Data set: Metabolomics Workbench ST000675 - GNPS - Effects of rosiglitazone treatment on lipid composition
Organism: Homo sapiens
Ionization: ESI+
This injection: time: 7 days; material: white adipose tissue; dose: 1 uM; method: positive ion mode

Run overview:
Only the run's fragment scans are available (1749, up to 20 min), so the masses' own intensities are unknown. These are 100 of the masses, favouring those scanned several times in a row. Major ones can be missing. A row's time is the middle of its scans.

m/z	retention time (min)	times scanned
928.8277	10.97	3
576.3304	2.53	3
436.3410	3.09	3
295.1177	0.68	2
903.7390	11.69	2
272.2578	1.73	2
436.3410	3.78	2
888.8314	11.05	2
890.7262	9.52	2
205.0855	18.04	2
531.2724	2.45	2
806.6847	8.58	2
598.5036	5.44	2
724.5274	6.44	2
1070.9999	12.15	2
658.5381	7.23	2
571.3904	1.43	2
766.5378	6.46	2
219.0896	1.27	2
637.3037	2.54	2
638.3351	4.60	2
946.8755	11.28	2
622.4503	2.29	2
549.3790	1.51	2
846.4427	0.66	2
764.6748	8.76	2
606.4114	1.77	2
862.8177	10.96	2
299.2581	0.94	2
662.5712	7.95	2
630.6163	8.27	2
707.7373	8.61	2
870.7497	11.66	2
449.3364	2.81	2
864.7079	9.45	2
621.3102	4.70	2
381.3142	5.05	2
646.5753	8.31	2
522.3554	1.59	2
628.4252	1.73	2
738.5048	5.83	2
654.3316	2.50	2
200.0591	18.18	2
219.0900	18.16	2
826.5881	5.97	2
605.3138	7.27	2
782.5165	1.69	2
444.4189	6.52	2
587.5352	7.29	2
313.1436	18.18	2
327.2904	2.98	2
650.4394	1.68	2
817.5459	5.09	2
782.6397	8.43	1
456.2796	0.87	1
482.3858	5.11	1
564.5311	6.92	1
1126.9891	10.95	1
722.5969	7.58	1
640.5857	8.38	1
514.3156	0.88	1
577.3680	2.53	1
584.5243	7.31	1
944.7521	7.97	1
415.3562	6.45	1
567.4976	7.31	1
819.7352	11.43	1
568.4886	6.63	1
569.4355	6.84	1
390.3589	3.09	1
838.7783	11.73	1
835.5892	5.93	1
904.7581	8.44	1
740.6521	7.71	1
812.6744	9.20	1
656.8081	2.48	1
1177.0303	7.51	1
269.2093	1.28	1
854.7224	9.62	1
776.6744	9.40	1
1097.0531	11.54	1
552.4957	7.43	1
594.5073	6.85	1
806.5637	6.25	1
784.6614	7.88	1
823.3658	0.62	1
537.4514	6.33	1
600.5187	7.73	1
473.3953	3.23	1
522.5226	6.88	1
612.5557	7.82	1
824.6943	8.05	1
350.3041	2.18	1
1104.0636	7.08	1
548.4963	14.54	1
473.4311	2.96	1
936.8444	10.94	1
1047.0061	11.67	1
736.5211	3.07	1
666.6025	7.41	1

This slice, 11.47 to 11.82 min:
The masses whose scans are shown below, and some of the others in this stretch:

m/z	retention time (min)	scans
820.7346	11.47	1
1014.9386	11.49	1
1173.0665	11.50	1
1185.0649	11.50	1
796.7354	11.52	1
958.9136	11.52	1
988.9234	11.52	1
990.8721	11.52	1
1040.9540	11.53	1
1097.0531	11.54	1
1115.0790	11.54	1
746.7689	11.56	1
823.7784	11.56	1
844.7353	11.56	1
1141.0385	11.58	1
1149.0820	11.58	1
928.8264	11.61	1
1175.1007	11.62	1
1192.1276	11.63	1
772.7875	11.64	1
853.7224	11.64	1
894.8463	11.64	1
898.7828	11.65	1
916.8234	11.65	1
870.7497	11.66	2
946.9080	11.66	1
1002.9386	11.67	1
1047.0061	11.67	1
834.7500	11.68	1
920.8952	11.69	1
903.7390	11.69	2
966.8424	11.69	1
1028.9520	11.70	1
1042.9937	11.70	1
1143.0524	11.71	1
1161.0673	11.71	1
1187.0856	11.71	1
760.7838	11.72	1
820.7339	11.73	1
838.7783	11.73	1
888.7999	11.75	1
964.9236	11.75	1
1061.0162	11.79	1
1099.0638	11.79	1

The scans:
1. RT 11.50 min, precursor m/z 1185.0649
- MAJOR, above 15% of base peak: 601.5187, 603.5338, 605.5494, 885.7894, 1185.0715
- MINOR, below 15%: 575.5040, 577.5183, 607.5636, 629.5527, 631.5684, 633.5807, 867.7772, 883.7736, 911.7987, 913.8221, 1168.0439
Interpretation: Ion formula probably C75H140NO8+. The selected precursor is its M+2 isotope peak.

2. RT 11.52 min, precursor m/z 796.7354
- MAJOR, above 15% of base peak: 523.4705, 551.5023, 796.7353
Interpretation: Ion C49H98NO6+, likely [M+NH4]+ of C49H94O6; structure open. (p = 0.97). Likely class: Glycerolipids.
Annotated peaks:
- 523.4705 C33H63O4+
- 551.5023 C35H67O4+
- 796.7353 precursor

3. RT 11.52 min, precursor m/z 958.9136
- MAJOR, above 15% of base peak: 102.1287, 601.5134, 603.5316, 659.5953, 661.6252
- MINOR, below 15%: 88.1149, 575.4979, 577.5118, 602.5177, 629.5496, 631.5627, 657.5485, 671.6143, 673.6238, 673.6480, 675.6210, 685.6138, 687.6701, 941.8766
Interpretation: Ion formula probably C62H120NO5+.
Annotated peaks:
- 603.5316 C39H71O4+
- 631.5627 C41H75O4+
- 659.5953 C43H79O4+

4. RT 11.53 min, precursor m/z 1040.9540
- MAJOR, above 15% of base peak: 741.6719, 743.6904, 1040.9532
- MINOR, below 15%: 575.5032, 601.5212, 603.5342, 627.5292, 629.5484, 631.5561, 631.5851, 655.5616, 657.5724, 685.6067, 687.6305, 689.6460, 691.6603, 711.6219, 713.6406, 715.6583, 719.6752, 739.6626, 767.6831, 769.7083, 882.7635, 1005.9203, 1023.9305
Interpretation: Ion formula probably C67H126NO6+.
Annotated peaks:
- 575.5032 C37H67O4+
- 601.5212 C39H69O4+
- 603.5342 C39H71O4+
- 629.5484 C41H73O4+
- 655.5616 C43H75O4+
- 687.6305 C45H83O4+
- 689.6460 C45H85O4+
- 713.6406 C47H85O4+
- 715.6583 C47H87O4+
- 739.6626 C49H87O4+
- 741.6719 C49H89O4+
- 743.6904 C49H91O4+
- 1005.9203 C67H121O5+
- 1023.9305 C67H123O6+
- 1040.9532 precursor

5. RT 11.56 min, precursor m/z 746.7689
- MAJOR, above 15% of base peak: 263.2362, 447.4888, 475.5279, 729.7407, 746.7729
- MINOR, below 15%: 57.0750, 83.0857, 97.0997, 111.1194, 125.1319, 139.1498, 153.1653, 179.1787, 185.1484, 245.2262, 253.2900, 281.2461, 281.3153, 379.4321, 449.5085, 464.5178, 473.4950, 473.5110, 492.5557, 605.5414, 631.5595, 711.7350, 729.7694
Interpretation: Ion formula probably C50H100NO2+.

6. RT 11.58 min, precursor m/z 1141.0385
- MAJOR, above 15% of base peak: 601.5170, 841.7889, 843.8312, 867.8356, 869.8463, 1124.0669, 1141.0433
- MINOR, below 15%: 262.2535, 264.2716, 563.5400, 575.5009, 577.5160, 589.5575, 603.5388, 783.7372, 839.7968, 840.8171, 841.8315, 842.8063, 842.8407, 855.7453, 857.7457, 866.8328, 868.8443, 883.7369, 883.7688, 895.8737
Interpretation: Ion formula probably C73H138NO7+. This ion alone may not settle the call.

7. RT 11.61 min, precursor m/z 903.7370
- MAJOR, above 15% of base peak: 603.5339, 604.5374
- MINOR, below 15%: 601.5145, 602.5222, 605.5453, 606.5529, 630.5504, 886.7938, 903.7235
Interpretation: Ion formula probably C57H100NaO6+.
Annotated peaks:
- 601.5145 C37H70NaO4+
- 605.5453 C37H74NaO4+

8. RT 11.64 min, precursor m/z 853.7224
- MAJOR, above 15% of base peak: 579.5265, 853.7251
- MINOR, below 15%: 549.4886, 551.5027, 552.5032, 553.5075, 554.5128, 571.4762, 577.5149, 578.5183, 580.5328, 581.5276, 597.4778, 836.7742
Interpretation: The ion is C53H98NaO6+. This ion alone may not settle the call.

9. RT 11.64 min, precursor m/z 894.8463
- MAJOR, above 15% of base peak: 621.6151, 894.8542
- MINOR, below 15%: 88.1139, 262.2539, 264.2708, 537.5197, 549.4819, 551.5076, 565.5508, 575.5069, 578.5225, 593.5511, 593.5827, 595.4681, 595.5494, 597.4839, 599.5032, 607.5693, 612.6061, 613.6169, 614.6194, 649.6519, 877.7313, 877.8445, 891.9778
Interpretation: Ion formula probably C56H112NO6+.
Annotated peaks:
- 262.2539 C18H32N+
- 593.5511 C38H73O4+
- 593.5827 C39H77O3+
- 621.6151 C41H81O3+
- 649.6519 C43H85O3+
- 894.8542 precursor

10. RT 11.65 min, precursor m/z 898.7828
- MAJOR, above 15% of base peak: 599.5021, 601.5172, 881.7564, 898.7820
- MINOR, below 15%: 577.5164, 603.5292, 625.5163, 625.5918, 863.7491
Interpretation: Lipid: TG 54:5 (C57H100O6, [M+NH4]+).
Annotated peaks:
- 577.5164 C37H69O4+
- 599.5021 C39H67O4+
- 601.5172 C39H69O4+
- 625.5163 C41H69O4+
- 625.5918 C43H77O2+
- 881.7564 C57H101O6+
- 898.7820 precursor

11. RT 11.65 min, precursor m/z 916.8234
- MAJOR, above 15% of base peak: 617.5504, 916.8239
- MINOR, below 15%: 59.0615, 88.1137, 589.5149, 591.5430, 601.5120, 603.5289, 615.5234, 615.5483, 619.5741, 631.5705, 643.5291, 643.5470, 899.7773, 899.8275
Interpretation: Ion formula probably C56H111NNaO6+. This ion alone may not settle the call. (p = 0.79).
Annotated peaks:
- 589.5149 C36H70NaO4+
- 603.5289 C37H72NaO4+
- 617.5504 C38H74NaO4+
- 916.8239 precursor

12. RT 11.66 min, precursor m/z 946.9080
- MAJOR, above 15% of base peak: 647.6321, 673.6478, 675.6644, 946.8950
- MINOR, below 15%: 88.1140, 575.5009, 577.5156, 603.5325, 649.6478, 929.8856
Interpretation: The ion is C61H120NO5+. (p = 0.98). Likely class: Glycerolipids.
Annotated peaks:
- 577.5156 C37H69O4+
- 647.6321 C43H83O3+
- 649.6478 C43H85O3+
- 673.6478 C45H85O3+
- 675.6644 C45H87O3+
- 929.8856 C61H117O5+

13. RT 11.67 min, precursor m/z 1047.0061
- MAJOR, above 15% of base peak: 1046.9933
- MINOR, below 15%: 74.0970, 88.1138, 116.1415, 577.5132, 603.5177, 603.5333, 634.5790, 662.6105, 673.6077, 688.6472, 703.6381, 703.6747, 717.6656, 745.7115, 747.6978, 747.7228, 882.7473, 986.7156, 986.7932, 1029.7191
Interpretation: Ion formula probably C67H132NO6+. This scan alone may not settle the call.

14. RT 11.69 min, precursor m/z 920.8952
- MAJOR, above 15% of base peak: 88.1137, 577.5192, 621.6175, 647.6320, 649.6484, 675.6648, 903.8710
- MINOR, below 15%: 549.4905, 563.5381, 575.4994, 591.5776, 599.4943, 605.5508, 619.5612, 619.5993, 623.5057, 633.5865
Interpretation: Ion formula probably C59H118NO5+.
Annotated peaks:
- 563.5381 C37H71O3+
- 619.5993 C41H79O3+
- 621.6175 C41H81O3+
- 647.6320 C43H83O3+
- 649.6484 C43H85O3+
- 675.6648 C45H87O3+
- 903.8710 C59H115O5+

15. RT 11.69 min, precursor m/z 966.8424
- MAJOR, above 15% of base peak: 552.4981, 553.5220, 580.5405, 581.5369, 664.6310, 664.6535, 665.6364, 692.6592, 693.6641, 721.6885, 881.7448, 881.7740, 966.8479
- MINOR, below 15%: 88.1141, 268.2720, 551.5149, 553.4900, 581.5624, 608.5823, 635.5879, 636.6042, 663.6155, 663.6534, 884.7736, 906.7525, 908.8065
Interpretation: Ion formula probably C62H112NO6+. (p = 0.74).
Annotated peaks:
- 551.5149 C39H67O+
- 552.4981 C34H66NO4+
- 581.5624 C41H73O+
- 664.6535 C47H84O+•
- 692.6592 C44H86NO4+
- 721.6885 C50H89O2+
- 881.7448 C56H99NO6+•
- 881.7740 C61H101O3+
- 884.7736 C56H102NO6+
- 908.8065 C59H106NO5+
- 966.8479 precursor

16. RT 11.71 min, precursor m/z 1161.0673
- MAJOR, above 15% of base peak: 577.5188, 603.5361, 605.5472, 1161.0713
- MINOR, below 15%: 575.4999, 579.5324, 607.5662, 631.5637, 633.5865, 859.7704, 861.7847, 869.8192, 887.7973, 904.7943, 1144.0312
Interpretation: Ion formula probably C73H142NO8+.

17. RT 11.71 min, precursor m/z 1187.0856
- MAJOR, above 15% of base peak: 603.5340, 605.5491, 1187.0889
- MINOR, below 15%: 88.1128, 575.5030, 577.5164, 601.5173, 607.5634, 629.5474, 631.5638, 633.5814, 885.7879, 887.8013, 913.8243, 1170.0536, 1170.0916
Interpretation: Ion formula probably C75H144NO8+.

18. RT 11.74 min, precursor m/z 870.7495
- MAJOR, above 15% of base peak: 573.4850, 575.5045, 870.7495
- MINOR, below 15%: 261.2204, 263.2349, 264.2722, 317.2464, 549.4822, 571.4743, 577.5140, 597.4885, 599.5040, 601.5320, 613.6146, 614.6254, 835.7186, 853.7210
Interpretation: The ion is C55H100NO6+. (p = 1.00). Likely class: Glycerolipids.
Annotated peaks:
- 261.2204 C18H29O+
- 571.4743 C37H63O4+
- 573.4850 C37H65O4+
- 575.5045 C37H67O4+
- 597.4885 C39H65O4+
- 599.5040 C39H67O4+
- 614.6254 C42H80NO+
- 835.7186 C55H95O5+
- 870.7495 precursor

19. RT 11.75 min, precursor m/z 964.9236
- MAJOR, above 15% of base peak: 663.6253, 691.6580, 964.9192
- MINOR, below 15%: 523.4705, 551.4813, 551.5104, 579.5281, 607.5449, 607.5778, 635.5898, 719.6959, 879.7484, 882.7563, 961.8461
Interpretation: No formula scored well. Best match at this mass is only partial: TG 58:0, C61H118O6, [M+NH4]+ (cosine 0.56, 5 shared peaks).

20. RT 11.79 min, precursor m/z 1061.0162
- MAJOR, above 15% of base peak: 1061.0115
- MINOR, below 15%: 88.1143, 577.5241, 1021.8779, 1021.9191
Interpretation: Ion formula probably C68H134NO6+.

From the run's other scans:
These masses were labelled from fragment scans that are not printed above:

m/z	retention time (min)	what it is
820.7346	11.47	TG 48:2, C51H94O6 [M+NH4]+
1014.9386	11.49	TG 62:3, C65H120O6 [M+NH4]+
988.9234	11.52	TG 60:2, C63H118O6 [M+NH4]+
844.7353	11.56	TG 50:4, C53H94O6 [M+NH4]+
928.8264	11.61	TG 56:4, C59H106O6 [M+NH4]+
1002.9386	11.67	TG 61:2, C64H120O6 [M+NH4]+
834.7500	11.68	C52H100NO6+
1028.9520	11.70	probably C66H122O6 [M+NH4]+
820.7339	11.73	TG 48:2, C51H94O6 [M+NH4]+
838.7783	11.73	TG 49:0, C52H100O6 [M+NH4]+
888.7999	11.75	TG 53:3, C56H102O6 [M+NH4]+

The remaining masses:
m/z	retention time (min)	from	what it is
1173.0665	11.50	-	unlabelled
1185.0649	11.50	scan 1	perhaps an isotope peak of C75H140NO8+
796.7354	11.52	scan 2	probably C49H94O6 [M+NH4]+
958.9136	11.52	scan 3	tentatively C62H120NO5+
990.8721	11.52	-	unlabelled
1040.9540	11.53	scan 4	tentatively C67H126NO6+
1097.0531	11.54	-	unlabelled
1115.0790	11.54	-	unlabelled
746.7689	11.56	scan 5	tentatively C50H100NO2+
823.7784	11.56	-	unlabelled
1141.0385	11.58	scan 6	tentatively C73H138NO7+
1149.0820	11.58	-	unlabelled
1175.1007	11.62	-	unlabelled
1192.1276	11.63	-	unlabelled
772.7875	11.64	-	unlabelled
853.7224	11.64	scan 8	probably C53H98NaO6+
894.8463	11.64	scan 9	tentatively C56H112NO6+
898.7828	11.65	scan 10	TG 54:5, C57H100O6 [M+NH4]+
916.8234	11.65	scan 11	tentatively C56H111NNaO6+
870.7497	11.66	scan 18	C55H100NO6+
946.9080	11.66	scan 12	C61H120NO5+
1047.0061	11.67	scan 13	tentatively C67H132NO6+
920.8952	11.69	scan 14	tentatively C59H118NO5+
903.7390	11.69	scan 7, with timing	probably [M+Na]+ of the molecule that gives 898.7828 (TG 54:5)
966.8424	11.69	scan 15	tentatively C62H112NO6+
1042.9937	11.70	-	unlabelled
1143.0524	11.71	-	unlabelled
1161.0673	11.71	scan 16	tentatively C73H142NO8+
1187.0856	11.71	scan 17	tentatively C75H144NO8+
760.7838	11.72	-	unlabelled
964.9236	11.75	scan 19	unlabelled
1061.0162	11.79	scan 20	tentatively C68H134NO6+
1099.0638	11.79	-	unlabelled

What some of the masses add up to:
- At 11.65 min, 2 masses probably come from one molecule, TG 54:5 (C57H100O6): 898.7828 [M+NH4]+ and 903.7390 [M+Na]+.